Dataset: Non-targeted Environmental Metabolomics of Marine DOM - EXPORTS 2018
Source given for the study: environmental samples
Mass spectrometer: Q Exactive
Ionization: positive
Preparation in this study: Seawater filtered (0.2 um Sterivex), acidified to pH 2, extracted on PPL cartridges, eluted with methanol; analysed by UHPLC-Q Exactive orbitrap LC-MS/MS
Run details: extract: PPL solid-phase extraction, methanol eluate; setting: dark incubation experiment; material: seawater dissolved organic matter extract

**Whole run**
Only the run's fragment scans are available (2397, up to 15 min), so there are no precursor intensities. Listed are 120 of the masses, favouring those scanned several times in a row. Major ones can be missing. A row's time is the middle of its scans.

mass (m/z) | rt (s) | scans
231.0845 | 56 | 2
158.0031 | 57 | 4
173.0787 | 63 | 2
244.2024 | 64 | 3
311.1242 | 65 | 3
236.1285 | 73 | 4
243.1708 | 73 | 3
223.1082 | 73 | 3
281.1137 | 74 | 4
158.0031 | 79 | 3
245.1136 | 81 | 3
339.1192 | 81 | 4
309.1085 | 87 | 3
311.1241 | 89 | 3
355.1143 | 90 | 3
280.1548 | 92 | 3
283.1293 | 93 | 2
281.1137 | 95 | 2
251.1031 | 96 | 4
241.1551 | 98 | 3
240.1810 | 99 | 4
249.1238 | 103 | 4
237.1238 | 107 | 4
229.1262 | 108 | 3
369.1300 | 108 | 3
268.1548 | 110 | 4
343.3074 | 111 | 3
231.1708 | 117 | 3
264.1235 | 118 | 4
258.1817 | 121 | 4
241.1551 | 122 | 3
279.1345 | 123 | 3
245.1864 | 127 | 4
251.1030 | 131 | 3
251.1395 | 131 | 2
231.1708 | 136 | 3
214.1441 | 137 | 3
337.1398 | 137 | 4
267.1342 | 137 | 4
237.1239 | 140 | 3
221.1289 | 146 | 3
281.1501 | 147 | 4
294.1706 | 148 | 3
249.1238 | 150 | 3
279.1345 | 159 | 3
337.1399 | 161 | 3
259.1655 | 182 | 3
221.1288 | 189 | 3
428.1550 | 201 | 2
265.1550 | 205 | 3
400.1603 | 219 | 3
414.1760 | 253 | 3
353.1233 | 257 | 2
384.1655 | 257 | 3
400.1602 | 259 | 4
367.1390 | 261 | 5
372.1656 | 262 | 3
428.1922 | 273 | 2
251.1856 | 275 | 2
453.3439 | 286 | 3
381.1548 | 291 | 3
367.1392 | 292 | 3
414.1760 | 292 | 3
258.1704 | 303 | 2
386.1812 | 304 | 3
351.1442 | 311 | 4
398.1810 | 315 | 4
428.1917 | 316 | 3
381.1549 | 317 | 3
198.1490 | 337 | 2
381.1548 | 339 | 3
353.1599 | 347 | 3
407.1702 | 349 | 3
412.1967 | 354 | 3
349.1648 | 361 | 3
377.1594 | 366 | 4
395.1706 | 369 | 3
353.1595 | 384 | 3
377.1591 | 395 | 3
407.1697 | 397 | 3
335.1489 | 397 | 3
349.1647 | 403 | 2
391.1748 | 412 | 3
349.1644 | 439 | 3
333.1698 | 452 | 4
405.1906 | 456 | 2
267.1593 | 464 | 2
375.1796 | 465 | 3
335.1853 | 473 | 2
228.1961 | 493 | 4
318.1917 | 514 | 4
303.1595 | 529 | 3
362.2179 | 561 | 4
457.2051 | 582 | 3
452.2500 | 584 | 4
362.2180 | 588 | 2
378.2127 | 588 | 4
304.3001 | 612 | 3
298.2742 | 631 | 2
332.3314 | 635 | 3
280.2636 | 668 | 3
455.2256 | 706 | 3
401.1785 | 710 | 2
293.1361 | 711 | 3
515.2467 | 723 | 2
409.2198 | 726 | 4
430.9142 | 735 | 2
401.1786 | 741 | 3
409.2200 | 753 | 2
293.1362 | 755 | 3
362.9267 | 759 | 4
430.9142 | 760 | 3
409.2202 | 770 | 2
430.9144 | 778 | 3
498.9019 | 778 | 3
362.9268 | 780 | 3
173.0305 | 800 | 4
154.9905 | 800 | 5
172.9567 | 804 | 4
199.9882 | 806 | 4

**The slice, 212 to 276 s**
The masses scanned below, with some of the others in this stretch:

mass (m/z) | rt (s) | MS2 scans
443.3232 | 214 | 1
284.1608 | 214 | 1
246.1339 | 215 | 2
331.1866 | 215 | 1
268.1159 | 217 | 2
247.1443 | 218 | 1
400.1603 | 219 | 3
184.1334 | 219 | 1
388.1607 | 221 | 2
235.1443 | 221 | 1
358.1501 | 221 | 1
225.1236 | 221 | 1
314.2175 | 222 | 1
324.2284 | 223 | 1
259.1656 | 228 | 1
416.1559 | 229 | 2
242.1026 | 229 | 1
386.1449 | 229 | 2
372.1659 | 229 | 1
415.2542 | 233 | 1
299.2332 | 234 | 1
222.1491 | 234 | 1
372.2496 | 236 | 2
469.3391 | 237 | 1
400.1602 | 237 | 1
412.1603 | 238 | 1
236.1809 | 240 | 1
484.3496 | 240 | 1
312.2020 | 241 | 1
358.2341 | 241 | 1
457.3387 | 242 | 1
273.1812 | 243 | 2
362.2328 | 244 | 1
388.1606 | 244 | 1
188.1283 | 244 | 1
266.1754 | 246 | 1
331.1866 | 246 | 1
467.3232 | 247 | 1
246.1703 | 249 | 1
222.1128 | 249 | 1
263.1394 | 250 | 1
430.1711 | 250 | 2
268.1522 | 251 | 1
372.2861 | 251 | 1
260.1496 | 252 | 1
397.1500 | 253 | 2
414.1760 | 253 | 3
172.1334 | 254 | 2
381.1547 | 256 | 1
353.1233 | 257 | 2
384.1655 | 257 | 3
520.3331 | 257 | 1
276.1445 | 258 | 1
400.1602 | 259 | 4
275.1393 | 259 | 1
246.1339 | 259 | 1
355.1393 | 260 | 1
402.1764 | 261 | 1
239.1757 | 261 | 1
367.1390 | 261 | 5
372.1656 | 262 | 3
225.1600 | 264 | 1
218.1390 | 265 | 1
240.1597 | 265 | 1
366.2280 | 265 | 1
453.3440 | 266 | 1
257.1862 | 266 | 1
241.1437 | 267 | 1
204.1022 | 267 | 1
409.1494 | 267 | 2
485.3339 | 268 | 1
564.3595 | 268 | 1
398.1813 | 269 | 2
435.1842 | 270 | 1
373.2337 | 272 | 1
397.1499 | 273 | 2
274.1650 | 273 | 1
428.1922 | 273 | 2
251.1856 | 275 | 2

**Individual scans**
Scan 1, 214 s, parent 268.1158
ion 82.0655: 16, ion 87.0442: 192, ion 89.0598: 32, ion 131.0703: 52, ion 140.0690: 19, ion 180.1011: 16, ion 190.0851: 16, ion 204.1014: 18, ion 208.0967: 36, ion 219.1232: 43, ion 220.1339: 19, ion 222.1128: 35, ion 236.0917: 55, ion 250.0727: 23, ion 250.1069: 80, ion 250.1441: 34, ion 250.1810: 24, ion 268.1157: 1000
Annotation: Ion formula C11H19NNaO5+; adduct and structure open. This ion alone may not settle the call. (p = 0.98).
Peaks:
- 268.1157 C11H19NNaO5+ precursor
- 219.1232 C10H19O5+ loss of CNNa
- 208.0967 C11H14NO3+
- 180.1011 C10H14NO2+
- 140.0690 C5H11NNaO2+
- 131.0703 C6H11O3+
- 89.0598 C4H9O2+
- 87.0442 C4H7O2+
- 82.0655 C5H8N+

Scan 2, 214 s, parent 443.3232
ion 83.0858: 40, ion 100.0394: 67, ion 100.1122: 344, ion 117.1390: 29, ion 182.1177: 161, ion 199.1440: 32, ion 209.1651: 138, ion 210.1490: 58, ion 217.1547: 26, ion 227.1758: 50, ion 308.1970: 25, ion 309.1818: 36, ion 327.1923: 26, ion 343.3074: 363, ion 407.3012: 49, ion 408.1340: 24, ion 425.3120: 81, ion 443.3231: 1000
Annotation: C22H43N4O5+; most likely C22H42N4O5 as [M+H]+. No structure assigned. (p = 0.95). Class: Fatty Acyls.
Peaks:
- 443.3231 C22H43N4O5+ precursor
- 425.3120 C22H41N4O4+ loss of H2O
- 407.3012 C22H39N4O3+ loss of 2 H2O
- 343.3074 C18H39N4O2+
- 327.1923 C16H27N2O5+
- 227.1758 C12H23N2O2+
- 217.1547 C10H21N2O3+
- 210.1490 C12H20NO2+
- 209.1651 C12H21N2O+
- 199.1440 C10H19N2O2+
- 182.1177 C10H16NO2+
- 117.1390 C6H17N2+
- 100.1122 C6H14N+
- 100.0394 C4H6NO2+
- 83.0858 C6H11+
Structure candidates for C22H42N4O5 [M+H]+, most likely first:
- NCCCCCCNC(=O)CCCCC(=O)NCCCCCCNC(=O)CCC(=O)O (in silico) (15%)
- other (85%)

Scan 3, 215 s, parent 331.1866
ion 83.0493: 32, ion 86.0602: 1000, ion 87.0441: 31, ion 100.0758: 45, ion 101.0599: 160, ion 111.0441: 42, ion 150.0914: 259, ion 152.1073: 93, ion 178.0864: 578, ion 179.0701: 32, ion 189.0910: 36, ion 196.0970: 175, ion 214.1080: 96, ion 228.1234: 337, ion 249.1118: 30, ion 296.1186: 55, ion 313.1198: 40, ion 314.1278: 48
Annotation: C15H27N2O6+; most likely C15H26N2O6 as [M+H]+. No structure assigned. (p = 0.96). Class: Carboxylic acids and derivatives.
Peaks:
- 228.1234 C11H18NO4+
- 214.1080 C10H16NO4+
- 196.0970 C10H14NO3+
- 178.0864 C10H12NO2+
- 152.1073 C9H14NO+
- 150.0914 C9H12NO+
- 111.0441 C6H7O2+
- 101.0599 C5H9O2+
- 100.0758 C5H10NO+
- 86.0602 C4H8NO+
Structure candidates for C15H26N2O6 [M+H]+, most likely first:
- O=C(O)CCCNC(=O)CCCCCC(=O)NCCCC(=O)O (10%)
- other (90%)

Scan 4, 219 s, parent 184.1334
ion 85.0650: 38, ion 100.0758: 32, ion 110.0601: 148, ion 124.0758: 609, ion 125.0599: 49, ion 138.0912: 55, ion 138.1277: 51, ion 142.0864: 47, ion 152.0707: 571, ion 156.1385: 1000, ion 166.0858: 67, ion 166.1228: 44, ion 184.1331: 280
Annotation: Ion formula C10H18NO2+; adduct and structure open. (p = 1.00).
Peaks:
- 184.1331 C10H18NO2+ precursor
- 166.1228 C10H16NO+ loss of H2O
- 156.1385 C9H18NO+ loss of CO
- 142.0864 C7H12NO2+ loss of C3H6
- 138.1277 C9H16N+ loss of CH2O2
- 138.0912 C8H12NO+ loss of C2H6O
- 125.0599 C7H9O2+ loss of C3H9N
- 124.0758 C7H10NO+ loss of C3H8O
- 110.0601 C6H8NO+ loss of C4H10O

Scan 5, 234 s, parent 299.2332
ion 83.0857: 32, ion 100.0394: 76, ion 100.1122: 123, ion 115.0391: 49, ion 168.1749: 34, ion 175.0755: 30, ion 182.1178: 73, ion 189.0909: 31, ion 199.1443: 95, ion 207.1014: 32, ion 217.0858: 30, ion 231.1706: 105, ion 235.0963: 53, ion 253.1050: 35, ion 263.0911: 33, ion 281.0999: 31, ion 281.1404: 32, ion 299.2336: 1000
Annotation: Losses from the precursor: C5H8 to 231.1706. Low-mass fragments fit 168.1749 C11H22N+, 115.0391 C5H7O3+, 100.1122 C6H14N+, 100.0394 C4H6NO2+, 83.0857 C6H11+. Ranked ion formulas (unconfirmed): C16H31N2O3+ 0.32.

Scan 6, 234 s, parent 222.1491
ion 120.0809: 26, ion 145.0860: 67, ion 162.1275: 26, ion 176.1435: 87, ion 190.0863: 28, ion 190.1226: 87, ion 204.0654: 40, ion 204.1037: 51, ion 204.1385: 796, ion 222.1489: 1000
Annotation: Ion formula C13H20NO2+; adduct and structure open. (p = 0.99).
Peaks:
- 222.1489 C13H20NO2+ precursor
- 204.1385 C13H18NO+ loss of H2O
- 190.1226 C12H16NO+ loss of CH4O
- 176.1435 C12H18N+ loss of CH2O2

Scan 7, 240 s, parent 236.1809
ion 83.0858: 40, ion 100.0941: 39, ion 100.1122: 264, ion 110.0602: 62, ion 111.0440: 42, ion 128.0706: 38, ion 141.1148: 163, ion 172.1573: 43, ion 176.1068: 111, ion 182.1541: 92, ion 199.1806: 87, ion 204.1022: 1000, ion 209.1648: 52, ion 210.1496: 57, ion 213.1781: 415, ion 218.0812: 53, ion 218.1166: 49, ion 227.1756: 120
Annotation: Low-mass fragments fit 100.1122 C6H14N+.

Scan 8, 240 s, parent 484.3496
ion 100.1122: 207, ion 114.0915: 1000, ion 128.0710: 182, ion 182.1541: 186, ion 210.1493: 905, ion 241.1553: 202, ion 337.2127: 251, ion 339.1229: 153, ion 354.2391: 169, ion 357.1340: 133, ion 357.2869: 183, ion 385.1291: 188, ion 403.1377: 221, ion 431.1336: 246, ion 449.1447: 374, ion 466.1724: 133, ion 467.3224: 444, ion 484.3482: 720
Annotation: C24H46N5O5+; most likely C24H45N5O5 as [M+H]+. No structure assigned. This scan alone may not settle the call. (p = 0.91).
Peaks:
- 484.3482 C24H46N5O5+ precursor
- 467.3224 C24H43N4O5+ loss of NH3
- 357.2869 C18H37N4O3+
- 354.2391 C18H32N3O4+
- 337.2127 C18H29N2O4+
- 241.1553 C12H21N2O3+
- 210.1493 C12H20NO2+
- 182.1541 C11H20NO+
- 128.0710 C6H10NO2+
- 114.0915 C6H12NO+
- 100.1122 C6H14N+

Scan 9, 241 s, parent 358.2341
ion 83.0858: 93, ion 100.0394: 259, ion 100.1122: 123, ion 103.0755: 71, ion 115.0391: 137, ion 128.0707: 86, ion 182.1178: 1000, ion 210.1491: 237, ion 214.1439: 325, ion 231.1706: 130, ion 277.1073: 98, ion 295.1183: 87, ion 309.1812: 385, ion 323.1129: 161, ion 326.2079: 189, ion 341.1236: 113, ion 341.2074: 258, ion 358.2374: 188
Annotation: C17H32N3O5+; most likely C17H31N3O5 as [M+H]+. No structure assigned. (p = 0.92).
Peaks:
- 358.2374 C17H32N3O5+ precursor
- 341.2074 C17H29N2O5+ loss of NH3
- 326.2079 C16H28N3O4+ loss of CH4O
- 309.1812 C16H25N2O4+
- 231.1706 C11H23N2O3+
- 214.1439 C11H20NO3+
- 210.1491 C12H20NO2+
- 182.1178 C10H16NO2+
- 128.0707 C6H10NO2+
- 115.0391 C5H7O3+
- 103.0755 C5H11O2+
- 100.1122 C6H14N+
- 100.0394 C4H6NO2+
- 83.0858 C6H11+

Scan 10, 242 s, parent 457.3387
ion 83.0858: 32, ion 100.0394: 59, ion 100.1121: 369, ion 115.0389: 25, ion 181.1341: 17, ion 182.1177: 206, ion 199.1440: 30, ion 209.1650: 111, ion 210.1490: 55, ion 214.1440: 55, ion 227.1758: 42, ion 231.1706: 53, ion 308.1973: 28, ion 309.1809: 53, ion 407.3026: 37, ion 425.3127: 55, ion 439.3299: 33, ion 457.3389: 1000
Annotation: C23H45N4O5+; most likely C23H44N4O5 as [M+H]+. No structure assigned. (p = 0.98). Class: Carboxylic acids and derivatives.
Peaks:
- 457.3389 C23H45N4O5+ precursor
- 425.3127 C22H41N4O4+ loss of CH4O
- 407.3026 C22H39N4O3+
- 231.1706 C11H23N2O3+
- 227.1758 C12H23N2O2+
- 214.1440 C11H20NO3+
- 210.1490 C12H20NO2+
- 209.1650 C12H21N2O+
- 199.1440 C10H19N2O2+
- 182.1177 C10H16NO2+
- 181.1341 C10H17N2O+
- 115.0389 C5H7O3+
- 100.1121 C6H14N+
- 100.0394 C4H6NO2+
- 83.0858 C6H11+
Structure candidates for C23H44N4O5 [M+H]+, most likely first:
- COC(=O)CCC(=O)NCCCCCCNC(=O)CCCCC(=O)NCCCCCCN (in silico) (16%)
- other (84%)

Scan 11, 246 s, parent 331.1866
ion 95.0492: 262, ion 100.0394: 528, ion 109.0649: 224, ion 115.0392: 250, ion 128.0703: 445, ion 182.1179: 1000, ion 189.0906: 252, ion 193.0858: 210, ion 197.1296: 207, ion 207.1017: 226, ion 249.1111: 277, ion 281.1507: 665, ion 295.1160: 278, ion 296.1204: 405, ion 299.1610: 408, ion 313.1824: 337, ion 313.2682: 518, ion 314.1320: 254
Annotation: Best ion formula, uncertain: C15H27N2O6+. (p = 0.57).
Peaks:
- 299.1610 C14H23N2O5+ loss of CH4O
- 281.1507 C14H21N2O4+
- 207.1017 C12H15O3+
- 197.1296 C10H17N2O2+
- 189.0906 C12H13O2+
- 182.1179 C10H16NO2+
- 128.0703 C6H10NO2+
- 115.0392 C5H7O3+
- 109.0649 C7H9O+
- 100.0394 C4H6NO2+
- 95.0492 C6H7O+

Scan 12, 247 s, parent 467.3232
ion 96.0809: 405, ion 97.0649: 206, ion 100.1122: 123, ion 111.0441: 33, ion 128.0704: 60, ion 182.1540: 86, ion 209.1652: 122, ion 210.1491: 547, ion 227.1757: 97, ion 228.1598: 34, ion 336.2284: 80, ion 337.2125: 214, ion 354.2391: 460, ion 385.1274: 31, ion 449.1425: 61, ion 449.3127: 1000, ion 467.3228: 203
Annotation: C24H43N4O5+; most likely C24H42N4O5 as [M+H]+. No structure assigned. (p = 0.88).
Peaks:
- 467.3228 C24H43N4O5+ precursor
- 449.3127 C24H41N4O4+ loss of H2O
- 354.2391 C18H32N3O4+
- 337.2125 C18H29N2O4+
- 336.2284 C18H30N3O3+
- 227.1757 C12H23N2O2+
- 210.1491 C12H20NO2+
- 209.1652 C12H21N2O+
- 182.1540 C11H20NO+
- 128.0704 C6H10NO2+
- 100.1122 C6H14N+
- 97.0649 C6H9O+
- 96.0809 C6H10N+

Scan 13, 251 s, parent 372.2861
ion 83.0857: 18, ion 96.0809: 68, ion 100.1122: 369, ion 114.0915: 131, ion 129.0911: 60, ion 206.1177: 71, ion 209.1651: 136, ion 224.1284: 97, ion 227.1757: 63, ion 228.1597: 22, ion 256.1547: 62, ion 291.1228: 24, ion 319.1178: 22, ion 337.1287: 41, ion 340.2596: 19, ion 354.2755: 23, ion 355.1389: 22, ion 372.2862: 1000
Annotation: C19H38N3O4+; most likely C19H37N3O4 as [M+H]+. No structure assigned. (p = 0.99). Class: Fatty Acyls.
Peaks:
- 372.2862 C19H38N3O4+ precursor
- 354.2755 C19H36N3O3+ loss of H2O
- 340.2596 C18H34N3O3+ loss of CH4O
- 256.1547 C13H22NO4+
- 228.1597 C12H22NO3+
- 227.1757 C12H23N2O2+
- 209.1651 C12H21N2O+
- 129.0911 C7H13O2+
- 114.0915 C6H12NO+
- 100.1122 C6H14N+
- 96.0809 C6H10N+
- 83.0857 C6H11+

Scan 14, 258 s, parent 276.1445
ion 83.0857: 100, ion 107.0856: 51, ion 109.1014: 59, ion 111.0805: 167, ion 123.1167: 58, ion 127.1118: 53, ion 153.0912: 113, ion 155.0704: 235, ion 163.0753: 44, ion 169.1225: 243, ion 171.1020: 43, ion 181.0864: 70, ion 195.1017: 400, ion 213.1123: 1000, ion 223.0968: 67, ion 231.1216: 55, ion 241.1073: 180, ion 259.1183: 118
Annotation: Ion formula C12H22NO6+; adduct and structure open. (p = 1.00).
Peaks:
- 259.1183 C12H19O6+ loss of NH3
- 241.1073 C12H17O5+ loss of H2O + NH3
- 223.0968 C12H15O4+ loss of 2 H2O + NH3
- 213.1123 C11H17O4+ loss of CH5NO2
- 195.1017 C11H15O3+
- 181.0864 C10H13O3+
- 171.1020 C9H15O3+
- 169.1225 C10H17O2+
- 163.0753 C10H11O2+
- 155.0704 C8H11O3+
- 153.0912 C9H13O2+
- 127.1118 C8H15O+
- 123.1167 C9H15+
- 111.0805 C7H11O+
- 109.1014 C8H13+
- 107.0856 C8H11+
- 83.0857 C6H11+

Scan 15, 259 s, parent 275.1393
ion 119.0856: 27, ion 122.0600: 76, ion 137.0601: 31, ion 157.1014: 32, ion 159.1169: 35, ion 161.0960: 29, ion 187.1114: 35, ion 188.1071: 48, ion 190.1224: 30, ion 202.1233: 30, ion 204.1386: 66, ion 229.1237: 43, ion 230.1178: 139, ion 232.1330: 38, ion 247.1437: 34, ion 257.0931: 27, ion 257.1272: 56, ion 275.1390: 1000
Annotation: Ion formula C15H19N2O3+; adduct and structure open. (p = 1.00).
Peaks:
- 275.1390 C15H19N2O3+ precursor
- 247.1437 C14H19N2O2+ loss of CO
- 232.1330 C14H18NO2+ loss of HNCO
- 230.1178 C14H16NO2+ loss of CH3NO
- 204.1386 C13H18NO+ loss of C2HNO2
- 202.1233 C13H16NO+ loss of C2H3NO2
- 190.1224 C12H16NO+ loss of C3H3NO2
- 188.1071 C12H14NO+ loss of C3H5NO2
- 187.1114 C13H15O+ loss of C2H4N2O2
- 161.0960 C11H13O+
- 159.1169 C12H15+
- 157.1014 C12H13+
- 137.0601 C8H9O2+
- 122.0600 C7H8NO+
- 119.0856 C9H11+

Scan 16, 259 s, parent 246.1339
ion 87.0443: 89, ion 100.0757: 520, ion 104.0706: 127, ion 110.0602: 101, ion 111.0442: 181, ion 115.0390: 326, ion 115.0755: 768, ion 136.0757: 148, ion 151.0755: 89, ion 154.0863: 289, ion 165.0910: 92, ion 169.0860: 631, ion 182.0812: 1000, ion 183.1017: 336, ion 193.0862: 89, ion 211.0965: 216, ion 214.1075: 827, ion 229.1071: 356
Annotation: Ion formula C11H20NO5+; adduct and structure open. (p = 1.00).
Peaks:
- 229.1071 C11H17O5+ loss of NH3
- 214.1075 C10H16NO4+ loss of CH4O
- 211.0965 C11H15O4+ loss of H2O + NH3
- 193.0862 C11H13O3+ loss of 2 H2O + NH3
- 183.1017 C10H15O3+ loss of CH5NO2
- 182.0812 C9H12NO3+
- 169.0860 C9H13O3+ loss of C2H7NO2
- 165.0910 C10H13O2+
- 154.0863 C8H12NO2+ loss of C3H8O3
- 151.0755 C9H11O2+
- 136.0757 C8H10NO+
- 115.0755 C6H11O2+
- 115.0390 C5H7O3+
- 111.0442 C6H7O2+
- 110.0602 C6H8NO+
- 104.0706 C4H10NO2+
- 100.0757 C5H10NO+
- 87.0443 C4H7O2+

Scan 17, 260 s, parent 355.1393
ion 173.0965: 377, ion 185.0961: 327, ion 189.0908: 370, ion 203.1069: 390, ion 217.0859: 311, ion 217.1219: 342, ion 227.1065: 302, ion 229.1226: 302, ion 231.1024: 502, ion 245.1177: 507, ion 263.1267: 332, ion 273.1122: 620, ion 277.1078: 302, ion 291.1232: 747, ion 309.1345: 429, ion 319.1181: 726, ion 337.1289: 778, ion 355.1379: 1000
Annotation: Ion formula C17H23O8+; adduct and structure open. (p = 0.99).
Peaks:
- 355.1379 C17H23O8+ precursor
- 337.1289 C17H21O7+ loss of H2O
- 319.1181 C17H19O6+ loss of 2 H2O
- 309.1345 C16H21O6+ loss of CH2O2
- 291.1232 C16H19O5+ loss of CH2O2 + H2O
- 277.1078 C15H17O5+ loss of C2H6O3
- 273.1122 C16H17O4+
- 245.1177 C15H17O3+
- 231.1024 C14H15O3+
- 229.1226 C15H17O2+
- 227.1065 C15H15O2+
- 217.1219 C14H17O2+
- 217.0859 C13H13O3+
- 203.1069 C13H15O2+
- 189.0908 C12H13O2+
- 185.0961 C13H13O+
- 173.0965 C12H13O+

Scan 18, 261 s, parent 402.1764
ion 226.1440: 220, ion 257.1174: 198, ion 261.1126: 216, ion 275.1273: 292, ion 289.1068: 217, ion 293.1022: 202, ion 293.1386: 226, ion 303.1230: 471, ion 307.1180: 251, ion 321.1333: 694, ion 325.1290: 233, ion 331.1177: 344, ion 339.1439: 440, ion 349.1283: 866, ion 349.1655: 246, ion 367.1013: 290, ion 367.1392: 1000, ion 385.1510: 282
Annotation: Ion formula C18H28NO9+; adduct and structure open. (p = 1.00).
Peaks:
- 367.1392 C18H23O8+ loss of H2O + NH3
- 349.1283 C18H21O7+ loss of 2 H2O + NH3
- 339.1439 C17H23O7+ loss of CH5NO2
- 331.1177 C18H19O6+
- 325.1290 C16H21O7+ loss of C2H7NO2
- 321.1333 C17H21O6+
- 307.1180 C16H19O6+
- 303.1230 C17H19O5+
- 293.1386 C16H21O5+
- 293.1022 C15H17O6+
- 289.1068 C16H17O5+
- 275.1273 C16H19O4+
- 261.1126 C15H17O4+
- 257.1174 C16H17O3+
- 226.1440 C12H20NO3+

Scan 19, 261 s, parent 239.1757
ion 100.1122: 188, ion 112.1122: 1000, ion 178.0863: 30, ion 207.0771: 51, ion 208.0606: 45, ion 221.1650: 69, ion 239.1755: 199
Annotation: C13H23N2O2+; most likely C13H22N2O2 as [M+H]+. No structure assigned. (p = 0.83).
Peaks:
- 239.1755 C13H23N2O2+ precursor
- 221.1650 C13H21N2O+ loss of H2O
- 112.1122 C7H14N+
- 100.1122 C6H14N+

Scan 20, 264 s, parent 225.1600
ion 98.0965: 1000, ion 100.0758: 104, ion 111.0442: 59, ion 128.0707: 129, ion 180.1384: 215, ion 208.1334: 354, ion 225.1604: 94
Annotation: Ion formula C12H21N2O2+; adduct and structure open. (p = 0.99).
Peaks:
- 225.1604 C12H21N2O2+ precursor
- 208.1334 C12H18NO2+ loss of NH3
- 180.1384 C11H18NO+ loss of CH3NO
- 128.0707 C6H10NO2+ loss of C6H11N
- 111.0442 C6H7O2+
- 100.0758 C5H10NO+
- 98.0965 C6H12N+

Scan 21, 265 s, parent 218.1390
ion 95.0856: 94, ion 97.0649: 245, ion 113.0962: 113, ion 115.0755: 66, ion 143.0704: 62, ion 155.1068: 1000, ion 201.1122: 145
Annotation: Ion formula C10H20NO4+; adduct and structure open. (p = 1.00).
Peaks:
- 201.1122 C10H17O4+ loss of NH3
- 155.1068 C9H15O2+ loss of CH5NO2
- 143.0704 C7H11O3+ loss of C3H9NO
- 115.0755 C6H11O2+
- 113.0962 C7H13O+
- 97.0649 C6H9O+
- 95.0856 C7H11+

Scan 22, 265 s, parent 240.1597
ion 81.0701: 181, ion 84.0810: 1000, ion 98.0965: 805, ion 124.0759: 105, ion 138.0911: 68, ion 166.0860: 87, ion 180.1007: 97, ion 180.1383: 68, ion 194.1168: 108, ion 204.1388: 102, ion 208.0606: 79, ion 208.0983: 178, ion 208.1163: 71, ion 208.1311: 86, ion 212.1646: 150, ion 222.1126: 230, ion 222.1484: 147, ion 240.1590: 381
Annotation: Ion formula C13H22NO3+; adduct and structure open. (p = 0.99).
Peaks:
- 240.1590 C13H22NO3+ precursor
- 222.1484 C13H20NO2+ loss of H2O
- 212.1646 C12H22NO2+ loss of CO
- 204.1388 C13H18NO+ loss of 2 H2O
- 194.1168 C11H16NO2+ loss of C2H6O
- 180.1383 C11H18NO+ loss of C2H4O2
- 166.0860 C9H12NO2+ loss of C4H10O
- 138.0911 C8H12NO+
- 124.0759 C7H10NO+
- 98.0965 C6H12N+
- 84.0810 C5H10N+
- 81.0701 C6H9+

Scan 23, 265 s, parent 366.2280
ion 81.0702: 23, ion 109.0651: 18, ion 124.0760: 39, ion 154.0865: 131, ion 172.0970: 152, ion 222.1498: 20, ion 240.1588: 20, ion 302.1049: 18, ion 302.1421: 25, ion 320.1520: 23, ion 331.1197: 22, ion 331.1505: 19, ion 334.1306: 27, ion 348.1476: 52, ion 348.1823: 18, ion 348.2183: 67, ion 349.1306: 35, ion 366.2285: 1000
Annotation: Ion formula C20H32NO5+; adduct and structure open. (p = 0.91).
Peaks:
- 366.2285 C20H32NO5+ precursor
- 348.2183 C20H30NO4+ loss of H2O
- 240.1588 C13H22NO3+
- 222.1498 C13H20NO2+
- 172.0970 C8H14NO3+
- 154.0865 C8H12NO2+
- 124.0760 C7H10NO+
- 109.0651 C7H9O+
- 81.0702 C6H9+

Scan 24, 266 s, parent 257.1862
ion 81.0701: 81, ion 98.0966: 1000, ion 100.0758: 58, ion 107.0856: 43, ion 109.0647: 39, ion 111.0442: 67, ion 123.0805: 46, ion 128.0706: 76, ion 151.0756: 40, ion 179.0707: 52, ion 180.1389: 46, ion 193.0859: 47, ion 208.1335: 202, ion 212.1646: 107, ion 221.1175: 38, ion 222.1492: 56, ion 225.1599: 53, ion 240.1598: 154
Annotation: C13H25N2O3+; most likely C13H24N2O3 as [M+H]+. No structure assigned. (p = 0.96).
Peaks:
- 240.1598 C13H22NO3+ loss of NH3
- 225.1599 C12H21N2O2+ loss of CH4O
- 222.1492 C13H20NO2+ loss of H2O + NH3
- 212.1646 C12H22NO2+ loss of CH3NO
- 208.1335 C12H18NO2+
- 180.1389 C11H18NO+ loss of C2H7NO2
- 128.0706 C6H10NO2+
- 111.0442 C6H7O2+
- 107.0856 C8H11+
- 100.0758 C5H10NO+
- 98.0966 C6H12N+
- 81.0701 C6H9+

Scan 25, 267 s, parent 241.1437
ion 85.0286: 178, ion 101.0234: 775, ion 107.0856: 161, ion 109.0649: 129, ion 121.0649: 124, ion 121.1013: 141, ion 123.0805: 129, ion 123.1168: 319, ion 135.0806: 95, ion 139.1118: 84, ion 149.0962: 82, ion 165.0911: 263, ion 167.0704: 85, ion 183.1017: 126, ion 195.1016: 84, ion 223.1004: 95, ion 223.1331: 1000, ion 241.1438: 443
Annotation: C13H21O4+; most likely C13H20O4 as [M+H]+. No structure assigned. (p = 0.95).
Peaks:
- 241.1438 C13H21O4+ precursor
- 223.1331 C13H19O3+ loss of H2O
- 195.1016 C11H15O3+ loss of C2H6O
- 183.1017 C10H15O3+ loss of C3H6O
- 167.0704 C9H11O3+ loss of C4H10O
- 165.0911 C10H13O2+ loss of C3H8O2
- 149.0962 C10H13O+ loss of C3H8O3
- 139.1118 C9H15O+
- 135.0806 C9H11O+
- 123.1168 C9H15+
- 121.1013 C9H13+
- 121.0649 C8H9O+
- 109.0649 C7H9O+
- 107.0856 C8H11+
- 101.0234 C4H5O3+
- 85.0286 C4H5O2+

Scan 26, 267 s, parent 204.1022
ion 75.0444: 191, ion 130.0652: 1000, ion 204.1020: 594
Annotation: Ion formula C12H14NO2+; adduct and structure open. (p = 0.99).
Peaks:
- 204.1020 C12H14NO2+ precursor
- 130.0652 C9H8N+ loss of C3H6O2
- 75.0444 C3H7O2+

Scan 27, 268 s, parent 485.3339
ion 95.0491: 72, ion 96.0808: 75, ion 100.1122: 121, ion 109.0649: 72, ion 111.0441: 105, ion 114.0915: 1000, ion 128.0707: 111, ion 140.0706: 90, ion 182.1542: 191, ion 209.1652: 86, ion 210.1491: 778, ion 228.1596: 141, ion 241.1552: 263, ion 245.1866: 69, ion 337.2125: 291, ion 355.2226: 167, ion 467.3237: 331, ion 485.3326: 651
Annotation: C24H45N4O6+; most likely C24H44N4O6 as [M+H]+. No structure assigned. (p = 0.95).
Peaks:
- 485.3326 C24H45N4O6+ precursor
- 467.3237 C24H43N4O5+ loss of H2O
- 355.2226 C18H31N2O5+
- 337.2125 C18H29N2O4+
- 245.1866 C12H25N2O3+
- 241.1552 C12H21N2O3+
- 228.1596 C12H22NO3+
- 210.1491 C12H20NO2+
- 209.1652 C12H21N2O+
- 182.1542 C11H20NO+
- 140.0706 C7H10NO2+
- 128.0707 C6H10NO2+
- 114.0915 C6H12NO+
- 111.0441 C6H7O2+
- 109.0649 C7H9O+
- 100.1122 C6H14N+
- 96.0808 C6H10N+
- 95.0491 C6H7O+

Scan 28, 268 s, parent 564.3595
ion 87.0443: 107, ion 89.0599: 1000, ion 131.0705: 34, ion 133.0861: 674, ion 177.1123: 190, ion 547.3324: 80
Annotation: [M+NH4]+, C24H50O13, C(COCCOCCOCCOCCOCCOCCOCCOCCO)OCCOCCOCCO, dodecaethylene glycol [level 2].
Peaks:
- 547.3324 C24H51O13+ loss of NH3
- 177.1123 C8H17O4+
- 133.0861 C6H13O3+
- 131.0705 C6H11O3+
- 89.0599 C4H9O2+
- 87.0443 C4H7O2+

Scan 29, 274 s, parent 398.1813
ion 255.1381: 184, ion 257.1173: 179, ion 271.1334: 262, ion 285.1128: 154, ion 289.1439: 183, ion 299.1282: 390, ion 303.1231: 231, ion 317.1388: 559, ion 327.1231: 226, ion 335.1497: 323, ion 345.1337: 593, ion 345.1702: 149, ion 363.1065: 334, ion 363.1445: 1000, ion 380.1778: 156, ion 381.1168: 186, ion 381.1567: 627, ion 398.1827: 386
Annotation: C19H28NO8+; most likely C19H24O8 as [M+NH4]+. No structure assigned. (p = 0.96).
Peaks:
- 398.1827 C19H28NO8+ precursor
- 363.1445 C19H23O7+ loss of H2O + NH3
- 345.1337 C19H21O6+ loss of 2 H2O + NH3
- 335.1497 C18H23O6+ loss of CH5NO2
- 327.1231 C19H19O5+
- 317.1388 C18H21O5+
- 303.1231 C17H19O5+
- 299.1282 C18H19O4+
- 289.1439 C17H21O4+
- 285.1128 C17H17O4+
- 271.1334 C17H19O3+
- 257.1173 C16H17O3+
- 255.1381 C17H19O2+

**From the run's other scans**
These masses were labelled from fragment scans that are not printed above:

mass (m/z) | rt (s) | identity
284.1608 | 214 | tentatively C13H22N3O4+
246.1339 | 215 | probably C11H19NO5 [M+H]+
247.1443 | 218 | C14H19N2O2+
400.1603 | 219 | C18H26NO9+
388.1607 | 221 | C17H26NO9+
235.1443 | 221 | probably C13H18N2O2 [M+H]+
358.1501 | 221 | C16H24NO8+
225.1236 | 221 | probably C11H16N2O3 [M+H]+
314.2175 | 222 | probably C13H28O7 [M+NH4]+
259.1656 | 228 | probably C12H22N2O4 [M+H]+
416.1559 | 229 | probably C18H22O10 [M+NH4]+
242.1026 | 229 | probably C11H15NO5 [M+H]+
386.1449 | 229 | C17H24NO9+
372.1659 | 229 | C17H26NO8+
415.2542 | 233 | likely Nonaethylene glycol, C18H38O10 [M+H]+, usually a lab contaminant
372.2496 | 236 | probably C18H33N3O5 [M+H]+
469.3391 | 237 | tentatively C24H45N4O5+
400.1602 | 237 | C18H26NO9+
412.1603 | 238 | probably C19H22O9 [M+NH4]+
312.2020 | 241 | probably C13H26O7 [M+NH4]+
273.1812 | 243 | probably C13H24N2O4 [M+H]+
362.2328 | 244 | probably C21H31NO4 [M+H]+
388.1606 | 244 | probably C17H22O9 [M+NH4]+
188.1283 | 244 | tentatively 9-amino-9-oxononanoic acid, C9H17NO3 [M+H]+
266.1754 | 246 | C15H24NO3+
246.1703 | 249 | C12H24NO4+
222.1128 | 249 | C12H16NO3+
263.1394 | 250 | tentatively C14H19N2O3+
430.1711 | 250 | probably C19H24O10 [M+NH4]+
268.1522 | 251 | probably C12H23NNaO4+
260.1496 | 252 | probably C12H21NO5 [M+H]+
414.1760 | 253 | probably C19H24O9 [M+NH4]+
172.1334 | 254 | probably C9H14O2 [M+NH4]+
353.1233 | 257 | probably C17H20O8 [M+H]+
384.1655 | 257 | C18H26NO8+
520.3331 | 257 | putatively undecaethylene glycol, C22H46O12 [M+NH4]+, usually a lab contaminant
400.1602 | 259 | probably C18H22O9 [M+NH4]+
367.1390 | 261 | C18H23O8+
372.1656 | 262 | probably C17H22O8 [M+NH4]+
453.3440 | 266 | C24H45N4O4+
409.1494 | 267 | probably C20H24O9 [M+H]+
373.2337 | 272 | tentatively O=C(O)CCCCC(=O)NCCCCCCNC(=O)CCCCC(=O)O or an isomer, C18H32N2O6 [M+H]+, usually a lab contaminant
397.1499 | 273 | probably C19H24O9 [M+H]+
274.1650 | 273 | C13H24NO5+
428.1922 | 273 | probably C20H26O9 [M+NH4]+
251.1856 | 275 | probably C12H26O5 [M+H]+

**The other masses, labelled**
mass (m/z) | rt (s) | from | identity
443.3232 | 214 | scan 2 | probably C22H42N4O5 [M+H]+
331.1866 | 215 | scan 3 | probably C15H26N2O6 [M+H]+
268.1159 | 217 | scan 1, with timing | probably [M+Na]+ of the molecule that gives 246.1339 (C11H19NO5)
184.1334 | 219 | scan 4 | C10H18NO2+
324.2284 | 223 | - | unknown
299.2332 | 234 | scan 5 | unknown
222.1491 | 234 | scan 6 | C13H20NO2+
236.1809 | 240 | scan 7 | unknown
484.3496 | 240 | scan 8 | probably C24H45N5O5 [M+H]+
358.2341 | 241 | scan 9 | probably C17H31N3O5 [M+H]+
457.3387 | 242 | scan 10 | probably C23H44N4O5 [M+H]+
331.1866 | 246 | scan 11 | tentatively C15H27N2O6+
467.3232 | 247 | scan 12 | probably C24H42N4O5 [M+H]+
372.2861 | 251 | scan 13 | probably C19H37N3O4 [M+H]+
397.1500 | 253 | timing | probably [M+H]+ of the molecule that gives 414.1760 (C19H24O9)
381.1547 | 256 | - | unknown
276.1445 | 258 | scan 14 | C12H22NO6+
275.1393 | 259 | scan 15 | C15H19N2O3+
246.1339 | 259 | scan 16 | C11H20NO5+
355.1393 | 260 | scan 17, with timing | probably [M+H]+ of the molecule that gives 372.1656 (C17H22O8)
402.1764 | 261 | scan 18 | C18H28NO9+
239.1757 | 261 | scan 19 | probably C13H22N2O2 [M+H]+
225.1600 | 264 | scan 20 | C12H21N2O2+
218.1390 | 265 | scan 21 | C10H20NO4+
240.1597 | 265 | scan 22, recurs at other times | C13H22NO3+ (perhaps background, or a peak's tail)
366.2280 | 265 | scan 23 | C20H32NO5+
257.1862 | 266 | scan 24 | probably C13H24N2O3 [M+H]+
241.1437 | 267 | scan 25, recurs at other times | probably C13H20O4 [M+H]+ (perhaps background, or a peak's tail)
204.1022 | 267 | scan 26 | C12H14NO2+
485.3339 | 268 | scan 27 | probably C24H44N4O6 [M+H]+
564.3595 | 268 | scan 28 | putatively dodecaethylene glycol, C24H50O13 [M+NH4]+, usually a lab contaminant
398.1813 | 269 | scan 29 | probably C19H24O8 [M+NH4]+
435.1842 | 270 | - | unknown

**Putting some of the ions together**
- At 215 s, 2 masses probably come from one molecule, C11H19NO5: 246.1339 [M+H]+ and 268.1159 [M+Na]+.
- At 253 s, 2 masses probably come from one molecule, C19H24O9: 414.1760 [M+NH4]+ and 397.1500 [M+H]+.
- At 262 s, 2 masses probably come from one molecule, C17H22O8: 372.1656 [M+NH4]+ and 355.1393 [M+H]+.